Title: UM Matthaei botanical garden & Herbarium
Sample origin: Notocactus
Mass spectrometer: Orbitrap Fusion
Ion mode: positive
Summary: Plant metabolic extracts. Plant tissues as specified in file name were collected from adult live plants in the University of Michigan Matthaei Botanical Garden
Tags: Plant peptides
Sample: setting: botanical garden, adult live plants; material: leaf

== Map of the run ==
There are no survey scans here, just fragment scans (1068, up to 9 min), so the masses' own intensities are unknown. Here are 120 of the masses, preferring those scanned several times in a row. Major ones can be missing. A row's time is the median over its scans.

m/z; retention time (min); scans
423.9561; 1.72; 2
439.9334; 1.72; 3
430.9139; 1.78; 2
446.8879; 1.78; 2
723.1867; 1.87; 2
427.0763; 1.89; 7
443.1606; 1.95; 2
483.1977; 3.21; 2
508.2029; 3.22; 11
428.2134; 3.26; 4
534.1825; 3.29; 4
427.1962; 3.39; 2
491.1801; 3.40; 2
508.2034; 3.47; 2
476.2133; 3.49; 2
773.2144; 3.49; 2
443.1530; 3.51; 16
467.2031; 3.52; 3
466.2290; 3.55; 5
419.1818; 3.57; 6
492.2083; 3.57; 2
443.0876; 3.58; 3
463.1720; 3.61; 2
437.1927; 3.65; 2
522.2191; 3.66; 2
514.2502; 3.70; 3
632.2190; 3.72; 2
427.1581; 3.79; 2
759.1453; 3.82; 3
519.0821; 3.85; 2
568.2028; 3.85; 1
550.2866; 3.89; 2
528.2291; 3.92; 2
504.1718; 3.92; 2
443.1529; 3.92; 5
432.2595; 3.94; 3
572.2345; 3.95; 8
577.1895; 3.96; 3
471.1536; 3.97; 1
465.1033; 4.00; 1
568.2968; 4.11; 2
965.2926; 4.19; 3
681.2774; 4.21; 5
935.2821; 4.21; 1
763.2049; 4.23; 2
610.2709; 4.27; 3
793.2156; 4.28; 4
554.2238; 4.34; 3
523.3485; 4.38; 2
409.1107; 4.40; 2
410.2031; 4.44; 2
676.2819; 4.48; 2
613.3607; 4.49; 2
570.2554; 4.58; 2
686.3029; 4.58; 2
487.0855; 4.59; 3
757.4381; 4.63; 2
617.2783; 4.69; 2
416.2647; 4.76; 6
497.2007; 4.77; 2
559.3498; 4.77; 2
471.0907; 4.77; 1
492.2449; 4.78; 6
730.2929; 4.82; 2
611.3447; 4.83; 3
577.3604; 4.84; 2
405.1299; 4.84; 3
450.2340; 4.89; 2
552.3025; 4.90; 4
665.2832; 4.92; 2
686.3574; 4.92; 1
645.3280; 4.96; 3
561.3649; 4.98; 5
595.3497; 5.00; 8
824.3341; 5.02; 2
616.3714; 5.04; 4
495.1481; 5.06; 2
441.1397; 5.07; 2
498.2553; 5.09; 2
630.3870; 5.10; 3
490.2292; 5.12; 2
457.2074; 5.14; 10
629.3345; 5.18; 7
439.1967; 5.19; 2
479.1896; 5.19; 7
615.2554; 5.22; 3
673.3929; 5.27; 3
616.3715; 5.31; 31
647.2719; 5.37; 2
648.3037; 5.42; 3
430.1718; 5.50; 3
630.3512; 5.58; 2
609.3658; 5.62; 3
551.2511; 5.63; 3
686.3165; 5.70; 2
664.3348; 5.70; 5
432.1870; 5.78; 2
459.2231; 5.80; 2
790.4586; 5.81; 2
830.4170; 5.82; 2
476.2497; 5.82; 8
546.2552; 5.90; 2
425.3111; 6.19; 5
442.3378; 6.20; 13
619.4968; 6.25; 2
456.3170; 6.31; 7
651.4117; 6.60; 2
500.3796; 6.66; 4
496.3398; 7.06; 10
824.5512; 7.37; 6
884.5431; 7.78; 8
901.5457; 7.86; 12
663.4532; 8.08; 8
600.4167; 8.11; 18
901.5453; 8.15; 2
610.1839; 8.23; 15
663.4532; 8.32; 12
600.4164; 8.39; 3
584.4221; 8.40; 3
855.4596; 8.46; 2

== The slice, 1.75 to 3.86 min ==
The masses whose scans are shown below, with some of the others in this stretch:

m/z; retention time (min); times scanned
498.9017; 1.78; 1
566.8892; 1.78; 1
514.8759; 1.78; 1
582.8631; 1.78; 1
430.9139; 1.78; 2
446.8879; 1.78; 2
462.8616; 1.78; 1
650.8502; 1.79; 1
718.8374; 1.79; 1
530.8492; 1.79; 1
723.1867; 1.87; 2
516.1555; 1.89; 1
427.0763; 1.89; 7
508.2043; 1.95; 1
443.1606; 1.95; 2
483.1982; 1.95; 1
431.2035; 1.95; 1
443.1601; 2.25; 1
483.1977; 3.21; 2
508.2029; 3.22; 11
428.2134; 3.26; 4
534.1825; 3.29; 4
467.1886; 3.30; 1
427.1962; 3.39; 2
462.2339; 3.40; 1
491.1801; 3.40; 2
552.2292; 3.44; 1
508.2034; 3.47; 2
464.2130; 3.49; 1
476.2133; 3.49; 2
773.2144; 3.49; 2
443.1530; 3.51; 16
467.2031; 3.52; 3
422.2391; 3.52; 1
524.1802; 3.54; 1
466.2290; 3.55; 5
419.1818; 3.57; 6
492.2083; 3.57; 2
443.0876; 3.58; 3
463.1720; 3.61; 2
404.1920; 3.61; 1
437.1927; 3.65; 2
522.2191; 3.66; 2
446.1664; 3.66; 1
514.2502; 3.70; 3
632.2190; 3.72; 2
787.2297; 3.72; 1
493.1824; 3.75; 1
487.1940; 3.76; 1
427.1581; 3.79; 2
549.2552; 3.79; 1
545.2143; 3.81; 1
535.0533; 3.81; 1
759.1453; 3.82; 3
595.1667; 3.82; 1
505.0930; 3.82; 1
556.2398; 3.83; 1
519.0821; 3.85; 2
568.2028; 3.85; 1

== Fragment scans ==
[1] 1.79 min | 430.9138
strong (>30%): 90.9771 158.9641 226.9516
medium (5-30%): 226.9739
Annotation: Likely salt cluster ion. Confidence 0.80.

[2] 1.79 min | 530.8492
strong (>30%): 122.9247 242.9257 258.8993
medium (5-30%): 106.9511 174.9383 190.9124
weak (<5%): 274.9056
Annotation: Likely inorganic or metal-containing ion. Confidence 0.80.

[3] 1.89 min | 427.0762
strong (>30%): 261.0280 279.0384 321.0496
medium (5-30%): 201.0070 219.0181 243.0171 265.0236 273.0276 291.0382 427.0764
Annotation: Precursor loses C6H10O5 to 265.0236. Formula candidates: C12H19N4O11S+, score 0.10.

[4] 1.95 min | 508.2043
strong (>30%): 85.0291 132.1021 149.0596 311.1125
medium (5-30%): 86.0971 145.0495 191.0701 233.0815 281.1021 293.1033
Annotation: Ion formula probably C21H34NO13+. A better scan would help confirm this. Confidence 0.70.
Peak formulas, by exact mass: 85.0291 = C4H5O2+; 145.0495 = C6H9O4+; 149.0596 = C9H9O2+; 191.0701 = C11H11O3+; 233.0815 = C13H13O4+; 281.1021 = C14H17O6+; 311.1125 = C15H19O7+

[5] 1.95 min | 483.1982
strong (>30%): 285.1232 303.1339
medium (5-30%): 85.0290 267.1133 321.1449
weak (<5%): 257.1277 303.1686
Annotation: C22H31N2O10+; most likely C22H30N2O10 as [M+H]+. No structure assigned. Confidence 0.75.
Peak formulas, by exact mass: 85.0290 = C4H5O2+; 257.1277 = C15H17N2O2+; 285.1232 = C16H17N2O3+; 303.1339 = C16H19N2O4+; 321.1449 = C16H21N2O5+

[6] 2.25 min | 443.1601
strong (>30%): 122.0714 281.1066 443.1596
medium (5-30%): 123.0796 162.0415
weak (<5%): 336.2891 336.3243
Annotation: Ion formula probably C18H27N4O7S+. Confidence 0.67.
Possible structures for C18H26N4O7S [M+H]+ (probability): Cc1ncc(Cn2c(C)c(CCOC3OC(CO)C(O)C(O)C3O)sc2=O)c(N)n1 (in silico), p=17%; none of these, p=83%
Peak formulas, by exact mass: 122.0714 = C6H8N3+; 281.1066 = C12H17N4O2S+; 443.1596 = precursor

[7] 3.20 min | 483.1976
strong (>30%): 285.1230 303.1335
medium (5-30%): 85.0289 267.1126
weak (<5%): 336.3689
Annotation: C22H31N2O10+; most likely C22H30N2O10 as [M+H]+. No structure assigned. Confidence 0.76.
Peak formulas, by exact mass: 85.0289 = C4H5O2+; 285.1230 = C16H17N2O3+; 303.1335 = C16H19N2O4+

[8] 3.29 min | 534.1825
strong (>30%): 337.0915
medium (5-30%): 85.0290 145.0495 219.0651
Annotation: Ion formula probably C22H32NO14+. Confidence 0.66.
Peak formulas, by exact mass: 85.0290 = C4H5O2+; 145.0495 = C6H9O4+; 219.0651 = C12H11O4+; 337.0915 = C16H17O8+

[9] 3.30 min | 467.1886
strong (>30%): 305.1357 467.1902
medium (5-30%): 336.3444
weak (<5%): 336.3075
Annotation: Ion formula probably C21H32NaO10+. Confidence 0.74.
Peak formulas, by exact mass: 305.1357 = C15H22NaO5+; 467.1902 = precursor

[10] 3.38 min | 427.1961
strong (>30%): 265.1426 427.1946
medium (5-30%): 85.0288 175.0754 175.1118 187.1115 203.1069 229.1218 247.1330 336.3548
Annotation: Ion formula probably C21H31O9+. Confidence 0.88.
Peak formulas, by exact mass: 85.0288 = C4H5O2+; 175.0754 = C11H11O2+; 175.1118 = C12H15O+; 187.1115 = C13H15O+; 203.1069 = C13H15O2+; 229.1218 = C15H17O2+; 247.1330 = C15H19O3+; 265.1426 = C15H21O4+; 427.1946 = precursor

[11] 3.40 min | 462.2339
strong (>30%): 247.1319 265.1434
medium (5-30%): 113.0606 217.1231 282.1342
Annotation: C21H36NO10+; most likely C21H32O10 as [M+NH4]+. No structure assigned. Confidence 0.81.
Peak formulas, by exact mass: 113.0606 = C6H9O2+; 217.1231 = C14H17O2+; 247.1319 = C15H19O3+; 265.1434 = C15H21O4+; 282.1342 = C14H20NO5+

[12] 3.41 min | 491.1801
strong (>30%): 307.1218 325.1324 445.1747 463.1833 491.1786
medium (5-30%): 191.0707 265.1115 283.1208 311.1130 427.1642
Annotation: Precursor loses CH2O2 to 445.1747, CH2O2 + H2O to 427.1642. Formula candidates: C18H35O13S+, score 0.35.

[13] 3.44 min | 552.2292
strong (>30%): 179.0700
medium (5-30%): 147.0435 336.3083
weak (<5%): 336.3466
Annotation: Ion formula probably C23H38NO14+. Confidence 0.51.
Possible structures for C23H34O14 [M+NH4]+ (probability): COc1cc(C=CCO)cc(OC)c1OC1OC(C(O)C2OC(CO)C(O)C(O)C2O)C(O)C(O)C1O, p=14%; none of these, p=86%
Peak formulas, by exact mass: 147.0435 = C9H7O2+; 179.0700 = C10H11O3+

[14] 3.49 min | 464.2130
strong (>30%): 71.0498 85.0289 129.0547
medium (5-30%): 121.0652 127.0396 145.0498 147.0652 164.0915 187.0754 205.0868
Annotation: C20H34NO11+; most likely C20H30O11 as [M+NH4]+. No structure assigned. Confidence 0.99.
Possible structures for C20H30O11 [M+NH4]+ (probability): crosatoside B, CC1OC(OC2C(OCCc3ccc(O)cc3)OC(CO)C(O)C2O)C(O)C(O)C1O, p=8%; CC1OC(OCC2OC(Oc3ccc(CCO)cc3)C(O)C(O)C2O)C(O)C(O)C1O, p=7%; CC1OC(OCC2OC(OCCc3ccc(O)cc3)C(O)C(O)C2O)C(O)C(O)C1O, p=5%; none of these, p=80%
Peak formulas, by exact mass: 71.0498 = C4H7O+; 85.0289 = C4H5O2+; 121.0652 = C8H9O+; 127.0396 = C6H7O3+; 129.0547 = C6H9O3+; 145.0498 = C6H9O4+; 147.0652 = C6H11O4+; 164.0915 = C6H14NO4+; 187.0754 = C12H11O2+; 205.0868 = C12H13O3+

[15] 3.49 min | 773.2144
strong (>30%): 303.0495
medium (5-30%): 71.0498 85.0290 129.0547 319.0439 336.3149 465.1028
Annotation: C33H41O21+; most likely C33H40O21 as [M+H]+. No structure assigned. Confidence 0.99.
Possible structures for C33H40O21 [M+H]+ (probability): CC1OC(OC2C(Oc3c(-c4ccc(O)c(O)c4)oc4cc(OC5OC(CO)C(O)C(O)C5O)cc(O)c4c3=O)OC(CO)C(O)C2O)C(O)C(O)C1O, p=8%; CC1OC(OCC2OC(Oc3c(-c4ccc(O)cc4)oc4cc(O)c(OC5OC(CO)C(O)C(O)C5O)c(O)c4c3=O)C(O)C(O)C2O)C(O)C(O)C1O, p=4%; CC1OC(OCC2OC(Oc3cc(O)c4c(=O)c(OC5OC(CO)C(O)C(O)C5O)c(-c5ccc(O)c(O)c5)oc4c3)C(O)C(O)C2O)C(O)C(O)C1O, p=3%; none of these, p=85%
Peak formulas, by exact mass: 71.0498 = C4H7O+; 85.0290 = C4H5O2+; 129.0547 = C6H9O3+; 303.0495 = C15H11O7+; 319.0439 = C15H11O8+; 465.1028 = C21H21O12+

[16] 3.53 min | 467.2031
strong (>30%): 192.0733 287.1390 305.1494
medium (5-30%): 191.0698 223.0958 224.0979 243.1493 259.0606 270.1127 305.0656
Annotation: C22H31N2O9+; most likely C22H30N2O9 as [M+H]+. No structure assigned. A better scan would help confirm this. Confidence 0.81.
Peak formulas, by exact mass: 191.0698 = C11H11O3+; 223.0958 = C12H15O4+; 243.1493 = C15H19N2O+; 259.0606 = C14H11O5+; 270.1127 = C16H16NO3+; 287.1390 = C16H19N2O3+; 305.0656 = C15H13O7+; 305.1494 = C16H21N2O4+

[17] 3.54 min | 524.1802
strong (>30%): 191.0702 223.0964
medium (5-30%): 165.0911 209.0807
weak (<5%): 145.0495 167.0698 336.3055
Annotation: Formula candidates: C21H34NO12S+, score 0.88. If C21H34NO12S+: fragment formulas: 223.0964 C12H15O4+, 209.0807 C11H13O4+, 191.0702 C11H11O3+, 167.0698 C9H11O3+, 165.0911 C10H13O2+, 145.0495 C6H9O4+.

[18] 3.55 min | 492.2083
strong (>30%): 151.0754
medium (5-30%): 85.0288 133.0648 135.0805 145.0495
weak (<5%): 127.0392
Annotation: C21H34NO12+; most likely C21H30O12 as [M+NH4]+. No structure assigned. Confidence 0.82.
Possible structures for C21H30O12 [M+NH4]+ (probability): 4-Allyl-o-phenylenebis(beta-D-glucopyranoside), C=CCc1ccc(OC2OC(CO)C(O)C(O)C2O)c(OC2OC(CO)C(O)C(O)C2O)c1, p=21%; none of these, p=79%
Peak formulas, by exact mass: 85.0288 = C4H5O2+; 127.0392 = C6H7O3+; 133.0648 = C9H9O+; 135.0805 = C9H11O+; 145.0495 = C6H9O4+; 151.0754 = C9H11O2+

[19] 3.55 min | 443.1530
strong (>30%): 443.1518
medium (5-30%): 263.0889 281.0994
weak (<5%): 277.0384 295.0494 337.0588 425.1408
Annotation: C18H28NaO11+; most likely C18H28O11 as [M+Na]+. No structure assigned. Confidence 0.98.
Possible structures for C18H28O11 [M+Na]+ (probability): COC(=O)C1=COC(OC2OC(CO)C(O)C(O)C2O)C2C(C)(O)CC(O)C12C (in silico), p=9%; COC(=O)C1=C2CC(O)C(C)C2C(OC2OC(CO)C(O)C(O)C2O)OC1OC, p=4%; none of these, p=87%
Peak formulas, by exact mass: 263.0889 = C12H16NaO5+; 281.0994 = C12H18NaO6+; 425.1408 = C18H26NaO10+; 443.1518 = precursor

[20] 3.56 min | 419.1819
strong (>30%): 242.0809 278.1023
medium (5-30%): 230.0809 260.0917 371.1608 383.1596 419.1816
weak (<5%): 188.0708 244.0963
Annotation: Formula candidates: C21H27N2O7+, score 0.57. Top candidate: [M+H]+ of C21H26N2O7. If C21H27N2O7+: fragment formulas: 383.1596 C21H23N2O5+, 371.1608 C20H23N2O5+, 278.1023 C14H16NO5+, 260.0917 C14H14NO4+, 244.0963 C14H14NO3+, 242.0809 C14H12NO3+, 230.0809 C13H12NO3+, 188.0708 C11H10NO2+.

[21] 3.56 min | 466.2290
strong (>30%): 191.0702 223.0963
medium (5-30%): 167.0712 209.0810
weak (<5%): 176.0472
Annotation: Ion formula probably C20H36NO11+. This ion alone may not settle the call. Confidence 0.56.
Peak formulas, by exact mass: 167.0712 = C9H11O3+; 191.0702 = C11H11O3+; 209.0810 = C11H13O4+; 223.0963 = C12H15O4+

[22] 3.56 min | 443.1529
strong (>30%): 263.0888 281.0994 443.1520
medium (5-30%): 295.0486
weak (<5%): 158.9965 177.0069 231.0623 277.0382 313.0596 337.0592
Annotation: C18H28NaO11+; most likely C18H28O11 as [M+Na]+. No structure assigned. A better scan would help confirm this. Confidence 0.92.
Possible structures for C18H28O11 [M+Na]+ (probability): COC(=O)C1=COC(OC2OC(CO)C(O)C(O)C2O)C2C(C)(O)CC(O)C12C (in silico), p=8%; COC(=O)C1=C2CC(O)C(C)C2C(OC2OC(CO)C(O)C(O)C2O)OC1OC, p=4%; none of these, p=88%
Peak formulas, by exact mass: 231.0623 = C11H12NaO4+; 263.0888 = C12H16NaO5+; 281.0994 = C12H18NaO6+; 443.1520 = precursor

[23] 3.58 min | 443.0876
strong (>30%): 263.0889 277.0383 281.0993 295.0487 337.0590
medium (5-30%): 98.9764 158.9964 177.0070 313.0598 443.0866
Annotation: Formula candidates: C16H19N4O9S+, score 0.09.

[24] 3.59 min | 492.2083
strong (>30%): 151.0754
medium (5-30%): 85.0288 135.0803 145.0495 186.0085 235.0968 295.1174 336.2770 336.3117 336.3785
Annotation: C21H34NO12+; most likely C21H30O12 as [M+NH4]+. No structure assigned. Confidence 0.79.
Possible structures for C21H30O12 [M+NH4]+ (probability): 4-Allyl-o-phenylenebis(beta-D-glucopyranoside), C=CCc1ccc(OC2OC(CO)C(O)C(O)C2O)c(OC2OC(CO)C(O)C(O)C2O)c1, p=21%; none of these, p=79%
Peak formulas, by exact mass: 85.0288 = C4H5O2+; 135.0803 = C9H11O+; 145.0495 = C6H9O4+; 151.0754 = C9H11O2+; 235.0968 = C13H15O4+; 295.1174 = C15H19O6+

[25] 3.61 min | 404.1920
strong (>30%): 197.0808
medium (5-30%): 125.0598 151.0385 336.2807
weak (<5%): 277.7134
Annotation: Formula candidates: C18H30NO9+, score 0.56. Top candidate: [M+NH4]+ of C18H26O9. If C18H30NO9+: assigned ions: 197.0808 C10H13O4+, 151.0385 C8H7O3+, 125.0598 C7H9O2+.

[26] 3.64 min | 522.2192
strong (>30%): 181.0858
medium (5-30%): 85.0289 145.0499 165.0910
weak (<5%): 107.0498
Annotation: C22H36NO13+; most likely C22H32O13 as [M+NH4]+. No structure assigned. Confidence 0.99.
Peak formulas, by exact mass: 85.0289 = C4H5O2+; 107.0498 = C7H7O+; 145.0499 = C6H9O4+; 165.0910 = C10H13O2+; 181.0858 = C10H13O3+

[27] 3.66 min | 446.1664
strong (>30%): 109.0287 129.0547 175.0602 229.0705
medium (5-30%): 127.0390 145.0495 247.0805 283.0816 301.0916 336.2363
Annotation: Ion formula probably C19H28NO11+. Confidence 0.61.
Peak formulas, by exact mass: 109.0287 = C6H5O2+; 127.0390 = C6H7O3+; 129.0547 = C6H9O3+; 145.0495 = C6H9O4+; 175.0602 = C7H11O5+; 229.0705 = C10H13O6+; 247.0805 = C10H15O7+; 283.0816 = C13H15O7+; 301.0916 = C13H17O8+

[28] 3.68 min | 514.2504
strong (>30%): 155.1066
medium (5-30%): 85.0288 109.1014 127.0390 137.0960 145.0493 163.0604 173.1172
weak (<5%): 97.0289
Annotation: C21H40NO13+; most likely C21H36O13 as [M+NH4]+. No structure assigned. Confidence 0.99.
Peak formulas, by exact mass: 85.0288 = C4H5O2+; 97.0289 = C5H5O2+; 109.1014 = C8H13+; 127.0390 = C6H7O3+; 137.0960 = C9H13O+; 145.0493 = C6H9O4+; 155.1066 = C9H15O2+; 163.0604 = C6H11O5+; 173.1172 = C9H17O3+

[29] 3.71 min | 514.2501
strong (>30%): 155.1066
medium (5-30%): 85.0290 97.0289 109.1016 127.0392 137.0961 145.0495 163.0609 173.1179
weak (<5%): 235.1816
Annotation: C21H40NO13+; most likely C21H36O13 as [M+NH4]+. No structure assigned. Confidence 0.99.
Peak formulas, by exact mass: 85.0290 = C4H5O2+; 97.0289 = C5H5O2+; 109.1016 = C8H13+; 127.0392 = C6H7O3+; 137.0961 = C9H13O+; 145.0495 = C6H9O4+; 155.1066 = C9H15O2+; 163.0609 = C6H11O5+; 173.1179 = C9H17O3+

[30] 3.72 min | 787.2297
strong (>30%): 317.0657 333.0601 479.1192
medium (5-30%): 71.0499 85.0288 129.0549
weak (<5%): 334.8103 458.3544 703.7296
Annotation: C34H43O21+; most likely C34H42O21 as [M+H]+. No structure assigned. Confidence 0.95.
Possible structures for C34H42O21 [M+H]+ (probability): COc1cc(-c2oc3cc(OC4OC(CO)C(O)C(O)C4O)cc(O)c3c(=O)c2OC2OC(COC3OC(C)C(O)C(O)C3O)C(O)C(O)C2O)ccc1O, p=12%; COc1cc(-c2oc3cc(OC4OC(CO)C(O)C(O)C4O)cc(O)c3c(=O)c2OC2OC(CO)C(O)C(O)C2OC2OC(C)C(O)C(O)C2O)ccc1O, p=6%; COc1cc(-c2oc3cc(OC4OC(COC5OC(C)C(O)C(O)C5O)C(O)C(O)C4O)cc(O)c3c(=O)c2OC2OC(CO)C(O)C(O)C2O)ccc1O, p=5%; COc1ccc(-c2oc3cc(OC4OC(CO)C(O)C(O)C4O)cc(O)c3c(=O)c2OC2OC(COC3OC(C)C(O)C(O)C3O)C(O)C(O)C2O)cc1O, p=5%; none of these, p=72%
Peak formulas, by exact mass: 71.0499 = C4H7O+; 85.0288 = C4H5O2+; 129.0549 = C6H9O3+; 317.0657 = C16H13O7+; 333.0601 = C16H13O8+; 479.1192 = C22H23O12+

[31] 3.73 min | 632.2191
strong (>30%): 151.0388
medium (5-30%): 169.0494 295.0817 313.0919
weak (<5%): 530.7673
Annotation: C27H38NO16+; most likely C27H34O16 as [M+NH4]+. No structure assigned. Confidence 0.99. Likely class: Tannins.
Peak formulas, by exact mass: 151.0388 = C8H7O3+; 169.0494 = C8H9O4+; 295.0817 = C14H15O7+; 313.0919 = C14H17O8+

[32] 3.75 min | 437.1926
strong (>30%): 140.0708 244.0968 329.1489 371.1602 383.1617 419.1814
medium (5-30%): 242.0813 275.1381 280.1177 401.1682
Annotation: Ion formula probably C21H29N2O8+. Confidence 0.60.
Peak formulas, by exact mass: 140.0708 = C7H10NO2+; 242.0813 = C14H12NO3+; 244.0968 = C14H14NO3+; 275.1381 = C15H19N2O3+; 280.1177 = C14H18NO5+; 329.1489 = C18H21N2O4+; 371.1602 = C20H23N2O5+; 383.1617 = C21H23N2O5+; 419.1814 = C21H27N2O7+

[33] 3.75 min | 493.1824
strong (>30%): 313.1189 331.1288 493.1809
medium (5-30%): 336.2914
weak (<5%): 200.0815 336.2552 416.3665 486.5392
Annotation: Ion formula probably C21H35KNaO9+. This ion alone may not settle the call. Confidence 0.50.
Peak formulas, by exact mass: 313.1189 = C15H23KNaO3+; 331.1288 = C15H25KNaO4+; 493.1809 = precursor

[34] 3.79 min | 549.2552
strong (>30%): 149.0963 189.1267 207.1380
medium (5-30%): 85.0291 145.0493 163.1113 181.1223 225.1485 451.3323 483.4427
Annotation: Ion formula probably C25H41O13+. This ion alone may not settle the call. Confidence 0.89.
Peak formulas, by exact mass: 85.0291 = C4H5O2+; 145.0493 = C6H9O4+; 149.0963 = C10H13O+; 163.1113 = C11H15O+; 181.1223 = C11H17O2+; 189.1267 = C13H17O+; 207.1380 = C13H19O2+; 225.1485 = C13H21O3+

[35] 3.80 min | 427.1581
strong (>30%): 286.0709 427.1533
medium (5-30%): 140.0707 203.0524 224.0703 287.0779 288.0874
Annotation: Small ions: 140.0707 C7H10NO2+.

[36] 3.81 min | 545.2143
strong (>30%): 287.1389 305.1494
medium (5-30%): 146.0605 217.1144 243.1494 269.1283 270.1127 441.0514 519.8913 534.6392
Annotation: C27H33N2O10+; most likely C27H32N2O10 as [M+H]+. No structure assigned. A better scan would help confirm this. Confidence 0.77.
Peak formulas, by exact mass: 146.0605 = C9H8NO+; 243.1494 = C15H19N2O+; 269.1283 = C16H17N2O2+; 270.1127 = C16H16NO3+; 287.1389 = C16H19N2O3+; 305.1494 = C16H21N2O4+

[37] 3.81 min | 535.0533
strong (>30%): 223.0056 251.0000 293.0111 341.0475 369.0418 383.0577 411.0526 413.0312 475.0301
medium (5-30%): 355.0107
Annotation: Formula candidates: C14H19N2O20+, score 0.18.

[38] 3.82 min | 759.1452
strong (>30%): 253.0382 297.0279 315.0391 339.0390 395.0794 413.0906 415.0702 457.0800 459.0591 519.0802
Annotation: Formula candidates: C21H36N4O24P+, score 0.20.

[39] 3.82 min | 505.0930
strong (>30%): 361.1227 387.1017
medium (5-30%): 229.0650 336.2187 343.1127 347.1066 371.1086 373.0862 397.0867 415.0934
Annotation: Ion formula probably C21H22NaO13+. A better scan would help confirm this.

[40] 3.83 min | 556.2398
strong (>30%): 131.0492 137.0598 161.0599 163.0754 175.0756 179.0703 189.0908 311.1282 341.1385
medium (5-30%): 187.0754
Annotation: [M+NH4]+ of C26H34O12; a weak lead is COc1cc(C(OC2OC(CO)C(O)C(O)C2O)C(CO)Oc2ccc(C=CCO)cc2OC)ccc1O or something close to it. Confidence 0.53.
Peak formulas, by exact mass: 131.0492 = C9H7O+; 137.0598 = C8H9O2+; 161.0599 = C10H9O2+; 163.0754 = C10H11O2+; 175.0756 = C11H11O2+; 179.0703 = C10H11O3+; 187.0754 = C12H11O2+; 189.0908 = C12H13O2+

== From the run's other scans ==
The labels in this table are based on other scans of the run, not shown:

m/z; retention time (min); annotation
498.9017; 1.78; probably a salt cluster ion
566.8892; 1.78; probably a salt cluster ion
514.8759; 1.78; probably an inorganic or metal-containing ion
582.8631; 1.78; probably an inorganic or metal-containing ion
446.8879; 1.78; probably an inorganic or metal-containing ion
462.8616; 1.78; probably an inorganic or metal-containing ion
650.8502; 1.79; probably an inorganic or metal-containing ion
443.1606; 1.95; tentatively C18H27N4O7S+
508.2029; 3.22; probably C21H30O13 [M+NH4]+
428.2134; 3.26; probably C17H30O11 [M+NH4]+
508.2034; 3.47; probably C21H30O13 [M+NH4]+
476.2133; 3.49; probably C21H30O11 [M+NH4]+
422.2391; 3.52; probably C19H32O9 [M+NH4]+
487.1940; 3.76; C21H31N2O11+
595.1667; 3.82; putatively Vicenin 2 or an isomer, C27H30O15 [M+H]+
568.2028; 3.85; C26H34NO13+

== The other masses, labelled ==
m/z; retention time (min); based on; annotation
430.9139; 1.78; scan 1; probably a salt cluster ion
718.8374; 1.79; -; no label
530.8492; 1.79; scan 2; probably an inorganic or metal-containing ion
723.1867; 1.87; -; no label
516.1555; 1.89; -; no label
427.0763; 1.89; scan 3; no label
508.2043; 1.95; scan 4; tentatively C21H34NO13+
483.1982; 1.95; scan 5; probably C22H30N2O10 [M+H]+
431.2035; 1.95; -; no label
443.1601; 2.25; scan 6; tentatively C18H27N4O7S+
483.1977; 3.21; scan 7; probably C22H30N2O10 [M+H]+
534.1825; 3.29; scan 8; tentatively C22H32NO14+
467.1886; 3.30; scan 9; tentatively C21H32NaO10+
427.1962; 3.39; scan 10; tentatively C21H31O9+
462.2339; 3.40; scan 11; probably C21H32O10 [M+NH4]+
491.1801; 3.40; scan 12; no label
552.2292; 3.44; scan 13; tentatively C23H38NO14+
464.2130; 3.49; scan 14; probably C20H30O11 [M+NH4]+
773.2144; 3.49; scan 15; probably C33H40O21 [M+H]+
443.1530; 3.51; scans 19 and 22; probably C18H28O11 [M+Na]+
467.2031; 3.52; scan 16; probably C22H30N2O9 [M+H]+
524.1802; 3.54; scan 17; no label
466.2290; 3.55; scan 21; tentatively C20H36NO11+
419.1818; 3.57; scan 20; no label
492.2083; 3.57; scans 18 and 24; probably C21H30O12 [M+NH4]+
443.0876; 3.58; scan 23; no label
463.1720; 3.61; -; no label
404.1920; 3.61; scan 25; no label
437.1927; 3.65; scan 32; tentatively C21H29N2O8+
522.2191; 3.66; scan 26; probably C22H32O13 [M+NH4]+
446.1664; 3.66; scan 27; tentatively C19H28NO11+
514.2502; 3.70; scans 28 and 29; probably C21H36O13 [M+NH4]+
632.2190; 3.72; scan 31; probably C27H34O16 [M+NH4]+
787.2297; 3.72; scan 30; probably C34H42O21 [M+H]+
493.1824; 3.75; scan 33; tentatively C21H35KNaO9+
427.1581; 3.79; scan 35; no label
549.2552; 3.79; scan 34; tentatively C25H41O13+
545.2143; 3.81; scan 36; probably C27H32N2O10 [M+H]+
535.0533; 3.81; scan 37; no label
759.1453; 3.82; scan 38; no label
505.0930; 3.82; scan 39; tentatively C21H22NaO13+
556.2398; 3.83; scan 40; tentatively COc1cc(C(OC2OC(CO)C(O)C(O)C2O)C(CO)Oc2ccc(C=CCO)cc2OC)ccc1O or an isomer, C26H34O12 [M+NH4]+
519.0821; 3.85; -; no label